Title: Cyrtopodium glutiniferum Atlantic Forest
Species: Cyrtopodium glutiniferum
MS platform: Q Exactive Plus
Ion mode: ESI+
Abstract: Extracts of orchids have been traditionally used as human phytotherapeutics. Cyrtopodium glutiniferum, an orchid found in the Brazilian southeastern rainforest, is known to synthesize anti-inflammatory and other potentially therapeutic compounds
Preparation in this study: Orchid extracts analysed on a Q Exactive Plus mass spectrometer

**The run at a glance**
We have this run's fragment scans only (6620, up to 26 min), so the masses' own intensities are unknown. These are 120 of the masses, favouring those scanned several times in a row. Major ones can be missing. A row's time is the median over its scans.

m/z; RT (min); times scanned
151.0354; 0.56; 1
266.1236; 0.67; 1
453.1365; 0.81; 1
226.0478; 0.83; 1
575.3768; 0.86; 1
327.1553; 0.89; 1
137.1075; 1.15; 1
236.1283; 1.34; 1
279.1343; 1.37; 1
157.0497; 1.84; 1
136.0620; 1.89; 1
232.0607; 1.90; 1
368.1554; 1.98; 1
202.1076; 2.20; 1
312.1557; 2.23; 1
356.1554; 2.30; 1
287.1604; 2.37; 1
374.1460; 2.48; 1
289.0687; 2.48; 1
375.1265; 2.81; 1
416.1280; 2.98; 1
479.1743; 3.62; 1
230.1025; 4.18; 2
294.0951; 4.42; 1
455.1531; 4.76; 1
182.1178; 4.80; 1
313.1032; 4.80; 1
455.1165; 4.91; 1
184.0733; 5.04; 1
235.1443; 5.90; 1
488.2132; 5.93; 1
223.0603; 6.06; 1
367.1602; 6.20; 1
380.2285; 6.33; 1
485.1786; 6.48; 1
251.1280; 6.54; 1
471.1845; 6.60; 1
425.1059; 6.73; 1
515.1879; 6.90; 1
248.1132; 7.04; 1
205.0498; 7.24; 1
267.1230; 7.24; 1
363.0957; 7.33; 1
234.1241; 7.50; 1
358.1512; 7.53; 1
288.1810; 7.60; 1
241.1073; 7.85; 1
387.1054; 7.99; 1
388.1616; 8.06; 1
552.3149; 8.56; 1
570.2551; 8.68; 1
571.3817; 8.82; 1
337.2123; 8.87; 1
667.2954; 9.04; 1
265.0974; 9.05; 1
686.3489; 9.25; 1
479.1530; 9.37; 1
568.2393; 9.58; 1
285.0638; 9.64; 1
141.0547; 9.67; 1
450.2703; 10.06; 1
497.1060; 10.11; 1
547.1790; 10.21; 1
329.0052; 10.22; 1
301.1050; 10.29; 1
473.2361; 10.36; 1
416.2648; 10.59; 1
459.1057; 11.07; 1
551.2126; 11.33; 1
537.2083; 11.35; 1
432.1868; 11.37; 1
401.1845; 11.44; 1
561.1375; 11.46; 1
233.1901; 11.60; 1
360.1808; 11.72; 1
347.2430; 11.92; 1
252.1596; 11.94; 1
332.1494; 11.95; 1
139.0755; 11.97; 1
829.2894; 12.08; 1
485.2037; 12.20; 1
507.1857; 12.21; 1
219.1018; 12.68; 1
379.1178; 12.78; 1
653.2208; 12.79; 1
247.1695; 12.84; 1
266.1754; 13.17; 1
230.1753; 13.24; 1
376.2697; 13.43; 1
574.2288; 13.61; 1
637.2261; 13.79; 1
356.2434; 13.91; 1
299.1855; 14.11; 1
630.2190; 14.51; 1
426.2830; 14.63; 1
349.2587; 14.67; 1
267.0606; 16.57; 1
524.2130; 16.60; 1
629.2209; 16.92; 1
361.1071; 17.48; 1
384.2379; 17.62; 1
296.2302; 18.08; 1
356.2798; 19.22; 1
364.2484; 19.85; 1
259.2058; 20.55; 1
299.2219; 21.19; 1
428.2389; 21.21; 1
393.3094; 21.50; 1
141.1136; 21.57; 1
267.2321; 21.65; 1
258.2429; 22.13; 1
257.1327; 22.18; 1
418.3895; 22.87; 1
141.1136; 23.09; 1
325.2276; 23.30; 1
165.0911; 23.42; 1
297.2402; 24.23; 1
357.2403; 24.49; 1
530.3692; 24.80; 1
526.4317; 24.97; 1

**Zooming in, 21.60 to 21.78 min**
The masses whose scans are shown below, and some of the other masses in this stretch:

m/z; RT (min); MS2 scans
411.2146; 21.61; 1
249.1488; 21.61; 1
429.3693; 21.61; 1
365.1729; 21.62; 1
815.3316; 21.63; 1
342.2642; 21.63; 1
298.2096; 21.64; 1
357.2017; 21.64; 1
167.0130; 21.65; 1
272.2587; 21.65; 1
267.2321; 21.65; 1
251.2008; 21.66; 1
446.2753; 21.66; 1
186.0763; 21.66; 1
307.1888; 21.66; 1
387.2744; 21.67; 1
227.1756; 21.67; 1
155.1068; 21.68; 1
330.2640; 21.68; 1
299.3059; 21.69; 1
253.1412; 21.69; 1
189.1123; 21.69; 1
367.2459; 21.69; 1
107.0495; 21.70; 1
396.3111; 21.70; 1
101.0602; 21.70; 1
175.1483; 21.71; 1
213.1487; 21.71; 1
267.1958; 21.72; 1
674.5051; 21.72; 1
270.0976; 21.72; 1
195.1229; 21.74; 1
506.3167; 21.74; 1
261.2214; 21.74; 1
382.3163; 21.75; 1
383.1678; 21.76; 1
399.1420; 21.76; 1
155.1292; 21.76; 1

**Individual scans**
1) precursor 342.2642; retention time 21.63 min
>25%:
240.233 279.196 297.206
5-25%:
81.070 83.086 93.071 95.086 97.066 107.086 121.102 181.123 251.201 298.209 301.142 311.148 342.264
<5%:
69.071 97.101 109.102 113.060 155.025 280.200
The ion is C19H36NO4+.
Peak formulas, by exact mass: 342.264 C19H36NO4+ precursor | 297.206 C17H29O4+ (C2H7N lost) | 279.196 C17H27O3+ | 251.201 C16H27O2+ (C3H9NO2 lost) | 240.233 C15H30NO+ (C4H6O3 lost) | 181.123 C11H17O2+ (C8H19NO2 lost) | 121.102 C9H13+ | 113.060 C6H9O2+ | 109.102 C8H13+ | 107.086 C8H11+ | 97.101 C7H13+ | 97.066 C6H9O+ | 95.086 C7H11+ | 93.071 C7H9+ | 83.086 C6H11+ | 81.070 C6H9+ | 69.071 C5H9+

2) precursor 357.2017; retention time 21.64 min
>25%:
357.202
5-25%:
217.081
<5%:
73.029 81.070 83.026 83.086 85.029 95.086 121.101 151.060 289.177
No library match. Formula: undetermined. Fragments with one fitting formula: 121.101 C9H13+, 95.086 C7H11+, 85.029 C4H5O2+, 83.086 C6H11+, 81.070 C6H9+, 73.029 C3H5O2+.

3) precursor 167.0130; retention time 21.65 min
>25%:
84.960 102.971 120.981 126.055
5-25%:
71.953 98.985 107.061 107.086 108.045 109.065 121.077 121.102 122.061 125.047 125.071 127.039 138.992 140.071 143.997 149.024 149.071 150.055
Likely calcium adduct ion: CaC5H7N2O2+.

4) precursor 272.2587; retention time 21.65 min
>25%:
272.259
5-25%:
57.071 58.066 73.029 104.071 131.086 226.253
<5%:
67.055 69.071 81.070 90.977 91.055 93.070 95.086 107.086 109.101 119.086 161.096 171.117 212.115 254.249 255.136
Likely formula C16H33NO2 ([M+H]+, ion C16H34NO2+).
Candidates for C16H33NO2 [M+H]+, with the chance of each: 2-(Dodecyldimethylammonio)acetate, CCCCCCCCCCCC[N+](C)(C)CC(=O)[O-], p=0.13 | other, p=0.87
Peak formulas, by exact mass: 272.259 C16H34NO2+ precursor | 254.249 C16H32NO+ (H2O lost) | 226.253 C15H32N+ (CH2O2 lost) | 119.086 C9H11+ | 109.101 C8H13+ | 107.086 C8H11+ | 104.071 C4H10NO2+ (C12H24 lost) | 95.086 C7H11+ | 93.070 C7H9+ | 91.055 C7H7+ | 81.070 C6H9+ | 73.029 C3H5O2+ (C13H29N lost) | 69.071 C5H9+ | 67.055 C5H7+ | 58.066 C3H8N+ | 57.071 C4H9+

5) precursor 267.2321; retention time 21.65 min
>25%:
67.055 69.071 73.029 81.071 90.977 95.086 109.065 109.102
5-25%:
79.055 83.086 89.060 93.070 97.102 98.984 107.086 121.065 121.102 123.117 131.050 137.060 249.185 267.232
Likely formula C17H30O2 ([M+H]+, ion C17H31O2+).
Peak formulas, by exact mass: 267.232 C17H31O2+ precursor | 123.117 C9H15+ (C8H16O2 lost) | 121.102 C9H13+ (C8H18O2 lost) | 121.065 C8H9O+ | 109.102 C8H13+ (C9H18O2 lost) | 109.065 C7H9O+ (C10H22O lost) | 107.086 C8H11+ (C9H20O2 lost) | 97.102 C7H13+ (C10H18O2 lost) | 95.086 C7H11+ (C10H20O2 lost) | 93.070 C7H9+ (C10H22O2 lost) | 83.086 C6H11+ (C11H20O2 lost) | 81.071 C6H9+ (C11H22O2 lost) | 79.055 C6H7+ (C11H24O2 lost) | 73.029 C3H5O2+ (C14H26 lost) | 69.071 C5H9+ (C12H22O2 lost) | 67.055 C5H7+

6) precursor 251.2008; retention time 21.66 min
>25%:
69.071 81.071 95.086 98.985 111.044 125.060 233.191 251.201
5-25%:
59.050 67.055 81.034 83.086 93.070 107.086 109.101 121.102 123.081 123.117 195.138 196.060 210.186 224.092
The ion is C16H27O2+.
Peak formulas, by exact mass: 251.201 C16H27O2+ precursor | 233.191 C16H25O+ (H2O lost) | 195.138 C12H19O2+ (C4H8 lost) | 125.060 C7H9O2+ (C9H18 lost) | 123.117 C9H15+ (C7H12O2 lost) | 123.081 C8H11O+ (C8H16O lost) | 121.102 C9H13+ (C7H14O2 lost) | 111.044 C6H7O2+ (C10H20 lost) | 109.101 C8H13+ (C8H14O2 lost) | 107.086 C8H11+ (C8H16O2 lost) | 95.086 C7H11+ (C9H16O2 lost) | 93.070 C7H9+ (C9H18O2 lost) | 83.086 C6H11+ (C10H16O2 lost) | 81.071 C6H9+ (C10H18O2 lost) | 81.034 C5H5O+ (C11H22O lost) | 69.071 C5H9+ (C11H18O2 lost) | 67.055 C5H7+ (C11H20O2 lost) | 59.050 C3H7O+ (C13H20O lost)

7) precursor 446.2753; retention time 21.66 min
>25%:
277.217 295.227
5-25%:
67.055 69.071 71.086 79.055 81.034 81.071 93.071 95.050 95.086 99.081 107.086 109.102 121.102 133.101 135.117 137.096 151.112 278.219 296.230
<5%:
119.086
Likely formula C22H36O8 ([M+NH4]+, ion C22H40NO8+).
Peak formulas, by exact mass: 295.227 C18H31O3+ (C4H9NO5 lost) | 277.217 C18H29O2+ (C4H11NO6 lost) | 151.112 C10H15O+ | 137.096 C9H13O+ | 135.117 C10H15+ | 133.101 C10H13+ | 121.102 C9H13+ | 119.086 C9H11+ | 109.102 C8H13+ | 107.086 C8H11+ | 99.081 C6H11O+ | 95.086 C7H11+ | 95.050 C6H7O+ | 93.071 C7H9+ | 81.071 C6H9+ | 81.034 C5H5O+ | 79.055 C6H7+ | 71.086 C5H11+ | 69.071 C5H9+ | 67.055 C5H7+

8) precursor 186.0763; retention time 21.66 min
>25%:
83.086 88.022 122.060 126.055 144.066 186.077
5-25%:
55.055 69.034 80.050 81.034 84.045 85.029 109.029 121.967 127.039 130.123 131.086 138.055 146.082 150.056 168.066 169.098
The ion is C8H12NO4+.
Candidates, with the chance of each: N-Acetyl-D-Mannosamine, CC(=O)NC(C=O)C(O)C(O)C(O)CO as [M+H-2H2O]+, p=0.21 | 2-Acetamidoglucal, CC(=O)NC1=COC(CO)C(O)C1O as [M+H-H2O]+, p=0.06 | CC(=O)NC1C2OCC(O2)C(O)C1O as [M+H-H2O]+, p=0.04 | other, p=0.69
Peak formulas, by exact mass: 186.077 C8H12NO4+ precursor | 168.066 C8H10NO3+ (H2O lost) | 150.056 C8H8NO2+ (2 H2O lost) | 144.066 C6H10NO3+ (C2H2O lost) | 138.055 C7H8NO2+ (CH4O2 lost) | 127.039 C6H7O3+ (C2H5NO lost) | 126.055 C6H8NO2+ (C2H4O2 lost) | 122.060 C7H8NO+ (CH2O2 + H2O lost) | 109.029 C6H5O2+ (C2H7NO2 lost) | 85.029 C4H5O2+ (C4H7NO2 lost) | 84.045 C4H6NO+ (C4H6O3 lost) | 83.086 C6H11+ (C2HNO4 lost) | 81.034 C5H5O+ (C3H7NO3 lost) | 80.050 C5H6N+ (C3H6O4 lost) | 69.034 C4H5O+ (C4H7NO3 lost) | 55.055 C4H7+ (C4H5NO4 lost)

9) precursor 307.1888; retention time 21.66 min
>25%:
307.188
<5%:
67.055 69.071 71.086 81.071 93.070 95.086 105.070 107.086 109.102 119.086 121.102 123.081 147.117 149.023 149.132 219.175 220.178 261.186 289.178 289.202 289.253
Best ion formula, uncertain: C16H28NaO4+. Another ion of the same compound would help confirm this.
Peak formulas, by exact mass: 307.188 C16H28NaO4+ precursor | 289.178 C16H26NaO3+ (H2O lost) | 219.175 C15H23O+ | 147.117 C11H15+ | 123.081 C8H11O+ (C8H17NaO3 lost) | 121.102 C9H13+ (C7H15NaO4 lost) | 119.086 C9H11+ | 109.102 C8H13+ (C8H15NaO4 lost) | 107.086 C8H11+ | 105.070 C8H9+ | 95.086 C7H11+ | 93.070 C7H9+ | 81.071 C6H9+ | 71.086 C5H11+ | 69.071 C5H9+ | 67.055 C5H7+

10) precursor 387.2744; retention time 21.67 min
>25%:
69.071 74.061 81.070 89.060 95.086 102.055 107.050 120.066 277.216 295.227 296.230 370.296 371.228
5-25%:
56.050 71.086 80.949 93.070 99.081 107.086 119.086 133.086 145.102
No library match. Formula: undetermined. Fragments with one fitting formula: 145.102 C11H13+, 133.086 C6H13O3+, 120.066 C4H10NO3+, 119.086 C9H11+, 107.086 C8H11+, 107.050 C7H7O+, 102.055 C4H8NO2+, 99.081 C6H11O+, 95.086 C7H11+, 93.070 C7H9+, 89.060 C4H9O2+, 81.070 C6H9+, 74.061 C3H8NO+, 71.086 C5H11+, 69.071 C5H9+.

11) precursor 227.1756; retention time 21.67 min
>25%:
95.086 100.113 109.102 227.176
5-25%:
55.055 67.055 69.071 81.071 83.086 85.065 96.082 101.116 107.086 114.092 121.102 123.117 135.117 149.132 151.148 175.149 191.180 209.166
The ion is C12H23N2O2+.
Peak formulas, by exact mass: 227.176 C12H23N2O2+ precursor | 209.166 C12H21N2O+ (H2O lost) | 151.148 C11H19+ (CH4N2O2 lost) | 149.132 C11H17+ (CH6N2O2 lost) | 135.117 C10H15+ (C2H8N2O2 lost) | 123.117 C9H15+ (C3H8N2O2 lost) | 121.102 C9H13+ (C3H10N2O2 lost) | 114.092 C6H12NO+ (C6H11NO lost) | 109.102 C8H13+ (C4H10N2O2 lost) | 107.086 C8H11+ (C4H12N2O2 lost) | 100.113 C6H14N+ (C6H9NO2 lost) | 96.082 C6H10N+ (C6H13NO2 lost) | 95.086 C7H11+ (C5H12N2O2 lost) | 85.065 C5H9O+ (C7H14N2O lost) | 83.086 C6H11+ (C6H12N2O2 lost) | 81.071 C6H9+ (C6H14N2O2 lost) | 69.071 C5H9+ (C7H14N2O2 lost) | 67.055 C5H7+ (C7H16N2O2 lost) | 55.055 C4H7+ (C8H16N2O2 lost)

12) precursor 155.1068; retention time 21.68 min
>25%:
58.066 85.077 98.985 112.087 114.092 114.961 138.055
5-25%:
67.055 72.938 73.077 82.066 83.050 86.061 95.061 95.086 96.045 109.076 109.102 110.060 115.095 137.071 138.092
Likely formula C9H14O2 ([M+H]+, ion C9H15O2+).

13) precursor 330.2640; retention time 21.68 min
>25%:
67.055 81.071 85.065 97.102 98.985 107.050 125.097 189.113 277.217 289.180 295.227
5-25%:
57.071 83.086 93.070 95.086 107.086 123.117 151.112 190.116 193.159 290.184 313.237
Likely formula C18H32O4 ([M+NH4]+, ion C18H36NO4+).
Peak formulas, by exact mass: 295.227 C18H31O3+ (H2O + NH3 lost) | 277.217 C18H29O2+ (2 H2O + NH3 lost) | 189.113 C9H17O4+ (C9H19N lost) | 151.112 C10H15O+ | 125.097 C8H13O+ | 123.117 C9H15+ | 107.086 C8H11+ | 107.050 C7H7O+ | 97.102 C7H13+ | 95.086 C7H11+ | 93.070 C7H9+ | 85.065 C5H9O+ | 83.086 C6H11+ | 81.071 C6H9+ | 67.055 C5H7+ | 57.071 C4H9+

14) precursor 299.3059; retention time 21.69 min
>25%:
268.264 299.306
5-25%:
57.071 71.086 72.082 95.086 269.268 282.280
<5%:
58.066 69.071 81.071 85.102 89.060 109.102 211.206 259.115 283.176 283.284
[M+H]+ of C18H38N2O; a weak lead is N-[3-(methylamino)propyl]tetradecanamide, CCCCCCCCCCCCCC(=O)NCCCNC or something close to it.
Peak formulas, by exact mass: 299.306 C18H39N2O+ precursor | 282.280 C18H36NO+ (NH3 lost) | 268.264 C17H34NO+ (CH5N lost) | 95.086 C7H11+ | 85.102 C6H13+ | 72.082 C4H10N+ | 71.086 C5H11+ | 57.071 C4H9+

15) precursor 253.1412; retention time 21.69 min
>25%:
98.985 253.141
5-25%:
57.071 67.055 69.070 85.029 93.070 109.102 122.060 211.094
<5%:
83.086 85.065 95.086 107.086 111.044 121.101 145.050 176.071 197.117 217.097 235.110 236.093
Likely formula C12H22O4 ([M+Na]+, ion C12H22NaO4+). This scan alone may not settle the call.
Peak formulas, by exact mass: 253.141 C12H22NaO4+ precursor | 211.094 C9H16NaO4+ (C3H6 lost) | 145.050 C6H9O4+ (C6H13Na lost) | 121.101 C9H13+ | 111.044 C6H7O2+ | 109.102 C8H13+ (C4H9NaO4 lost) | 107.086 C8H11+ | 95.086 C7H11+ (C5H11NaO4 lost) | 93.070 C7H9+ | 85.065 C5H9O+ (C7H13NaO3 lost) | 85.029 C4H5O2+ (C8H17NaO2 lost) | 83.086 C6H11+ (C6H11NaO4 lost) | 69.070 C5H9+ (C7H13NaO4 lost) | 67.055 C5H7+ (C7H15NaO4 lost) | 57.071 C4H9+ (C8H13NaO4 lost)

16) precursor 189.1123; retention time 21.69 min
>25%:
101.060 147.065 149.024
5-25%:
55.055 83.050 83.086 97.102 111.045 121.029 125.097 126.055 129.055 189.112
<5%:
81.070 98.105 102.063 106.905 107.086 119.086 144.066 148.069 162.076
Likely formula C9H16O4 ([M+H]+, ion C9H17O4+).
Peak formulas, by exact mass: 189.112 C9H17O4+ precursor | 147.065 C6H11O4+ (C3H6 lost) | 129.055 C6H9O3+ (C3H8O lost) | 125.097 C8H13O+ (CH2O2 + H2O lost) | 111.045 C6H7O2+ | 101.060 C5H9O2+ (C4H8O2 lost) | 97.102 C7H13+ (C2H4O4 lost) | 83.086 C6H11+ (C3H6O4 lost) | 83.050 C5H7O+ (C4H10O3 lost) | 55.055 C4H7+ (C5H10O4 lost)

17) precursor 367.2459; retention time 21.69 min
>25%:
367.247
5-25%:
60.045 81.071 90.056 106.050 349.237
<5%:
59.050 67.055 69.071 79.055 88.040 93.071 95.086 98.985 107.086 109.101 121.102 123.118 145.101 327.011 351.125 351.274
Best ion formula, uncertain: C19H36NaO5+. The call may need more than this one scan.

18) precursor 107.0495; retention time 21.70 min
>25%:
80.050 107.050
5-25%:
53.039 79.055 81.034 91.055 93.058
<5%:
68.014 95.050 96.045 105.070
The ion is C7H7O+.

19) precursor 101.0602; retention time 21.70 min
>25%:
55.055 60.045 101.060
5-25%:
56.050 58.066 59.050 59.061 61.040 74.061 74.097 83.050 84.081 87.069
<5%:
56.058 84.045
Best ion formula, uncertain: C5H9O2+. Some main peaks are unassigned, so the spectrum may be mixed.

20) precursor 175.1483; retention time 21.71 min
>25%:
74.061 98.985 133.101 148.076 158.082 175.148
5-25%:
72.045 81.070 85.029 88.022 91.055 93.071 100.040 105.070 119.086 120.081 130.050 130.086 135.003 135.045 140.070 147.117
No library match. Formula: undetermined. Mass differences fit C2H4 to 147.117, C3H6 to 133.101, C4H8 to 119.086. Fragments with one fitting formula: 133.101 C10H13+, 119.086 C9H11+, 105.070 C8H9+, 93.071 C7H9+, 91.055 C7H7+, 81.070 C6H9+.

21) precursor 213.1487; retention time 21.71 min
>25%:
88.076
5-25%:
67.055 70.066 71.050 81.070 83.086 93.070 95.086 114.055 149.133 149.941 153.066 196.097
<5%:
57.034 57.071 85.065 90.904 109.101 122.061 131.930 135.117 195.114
The ion is C12H21O3+. May be an in-source fragment. Some main peaks are unassigned, so the spectrum may be mixed.

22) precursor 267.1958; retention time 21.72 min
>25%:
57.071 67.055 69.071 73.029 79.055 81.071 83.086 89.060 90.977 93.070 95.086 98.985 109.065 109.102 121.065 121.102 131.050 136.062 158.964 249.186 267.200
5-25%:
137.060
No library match. Formula: undetermined. Mass differences fit H2O to 249.186. Fragments with one fitting formula: 137.060 C8H9O2+, 121.102 C9H13+, 121.065 C8H9O+, 109.102 C8H13+, 109.065 C7H9O+, 95.086 C7H11+, 93.070 C7H9+, 89.060 C4H9O2+, 83.086 C6H11+, 81.071 C6H9+, 79.055 C6H7+, 73.029 C3H5O2+, 67.055 C5H7+.

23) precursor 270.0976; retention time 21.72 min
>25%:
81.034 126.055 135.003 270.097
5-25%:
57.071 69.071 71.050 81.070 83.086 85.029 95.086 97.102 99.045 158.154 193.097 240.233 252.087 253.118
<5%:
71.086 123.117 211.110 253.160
Best ion formula, uncertain: C12H16NO6+. The call may need more than this one scan.
Peak formulas, by exact mass: 270.097 C12H16NO6+ precursor | 126.055 C6H8NO2+ (C6H8O4 lost) | 123.117 C9H15+ (C3HNO6 lost) | 99.045 C5H7O2+ (C7H9NO4 lost) | 97.102 C7H13+ (C5H3NO6 lost) | 95.086 C7H11+ (C5H5NO6 lost) | 85.029 C4H5O2+ (C8H11NO4 lost) | 83.086 C6H11+ (C6H5NO6 lost) | 81.070 C6H9+ (C6H7NO6 lost) | 81.034 C5H5O+ (C7H11NO5 lost) | 71.086 C5H11+ (C7H5NO6 lost) | 71.050 C4H7O+ (C8H9NO5 lost) | 69.071 C5H9+ | 57.071 C4H9+

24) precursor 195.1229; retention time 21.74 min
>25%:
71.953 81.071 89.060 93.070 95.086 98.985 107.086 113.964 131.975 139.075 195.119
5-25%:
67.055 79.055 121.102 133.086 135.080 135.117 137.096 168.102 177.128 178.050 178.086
Best ion formula, uncertain: C8H19O5+.

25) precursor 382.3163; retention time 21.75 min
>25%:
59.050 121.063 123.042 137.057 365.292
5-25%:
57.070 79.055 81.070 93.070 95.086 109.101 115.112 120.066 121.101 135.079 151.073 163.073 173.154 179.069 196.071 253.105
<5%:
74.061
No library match. Formula: undetermined. Mass differences fit NH3 to 365.292. Fragments with one fitting formula: 121.101 C9H13+, 120.066 C4H10NO3+, 115.112 C7H15O+, 109.101 C8H13+, 95.086 C7H11+, 93.070 C7H9+, 81.070 C6H9+, 79.055 C6H7+, 57.070 C4H9+.

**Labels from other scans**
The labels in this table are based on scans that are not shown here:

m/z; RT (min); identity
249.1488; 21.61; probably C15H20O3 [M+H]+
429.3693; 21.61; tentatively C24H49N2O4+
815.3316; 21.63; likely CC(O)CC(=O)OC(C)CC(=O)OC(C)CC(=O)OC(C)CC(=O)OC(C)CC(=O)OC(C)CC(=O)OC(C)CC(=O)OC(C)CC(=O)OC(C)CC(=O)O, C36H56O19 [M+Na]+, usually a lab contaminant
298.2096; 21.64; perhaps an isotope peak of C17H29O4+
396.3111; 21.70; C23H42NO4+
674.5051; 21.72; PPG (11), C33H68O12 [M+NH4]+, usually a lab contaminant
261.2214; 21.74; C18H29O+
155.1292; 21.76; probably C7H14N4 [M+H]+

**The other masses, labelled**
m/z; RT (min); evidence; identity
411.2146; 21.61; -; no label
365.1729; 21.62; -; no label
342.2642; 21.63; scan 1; C19H36NO4+
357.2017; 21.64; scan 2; no label
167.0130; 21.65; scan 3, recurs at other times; probably a calcium adduct ion (perhaps background, or a peak's tail)
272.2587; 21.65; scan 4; probably C16H33NO2 [M+H]+
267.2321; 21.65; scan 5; probably C17H30O2 [M+H]+
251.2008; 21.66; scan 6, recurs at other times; C16H27O2+ (perhaps background, or a peak's tail)
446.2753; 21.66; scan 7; probably C22H36O8 [M+NH4]+
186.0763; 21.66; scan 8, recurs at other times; C8H12NO4+ (perhaps background, or a peak's tail)
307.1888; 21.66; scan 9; tentatively C16H28NaO4+
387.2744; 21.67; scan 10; no label
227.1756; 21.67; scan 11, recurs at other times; C12H23N2O2+ (perhaps background, or a peak's tail)
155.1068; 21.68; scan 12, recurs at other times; probably C9H14O2 [M+H]+ (perhaps background, or a peak's tail)
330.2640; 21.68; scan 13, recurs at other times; probably C18H32O4 [M+NH4]+ (perhaps background, or a peak's tail)
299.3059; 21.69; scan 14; tentatively N-[3-(methylamino)propyl]tetradecanamide or an isomer, C18H38N2O [M+H]+, usually a lab contaminant
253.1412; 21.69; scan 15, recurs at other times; probably C12H22O4 [M+Na]+ (perhaps background, or a peak's tail)
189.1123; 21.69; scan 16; probably C9H16O4 [M+H]+
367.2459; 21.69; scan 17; tentatively C19H36NaO5+
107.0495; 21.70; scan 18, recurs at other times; probably C7H7O+ (perhaps background, or a peak's tail)
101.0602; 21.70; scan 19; tentatively C5H9O2+ (the spectrum may be mixed)
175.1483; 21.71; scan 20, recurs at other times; no label (perhaps background, or a peak's tail)
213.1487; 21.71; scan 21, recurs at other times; probably C12H21O3+ (the spectrum may be mixed) (perhaps background, or a peak's tail)
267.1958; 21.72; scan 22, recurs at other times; no label (perhaps background, or a peak's tail)
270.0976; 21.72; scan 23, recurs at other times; tentatively C12H16NO6+ (perhaps background, or a peak's tail)
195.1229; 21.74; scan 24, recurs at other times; tentatively C8H19O5+ (perhaps background, or a peak's tail)
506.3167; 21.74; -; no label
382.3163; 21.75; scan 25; no label
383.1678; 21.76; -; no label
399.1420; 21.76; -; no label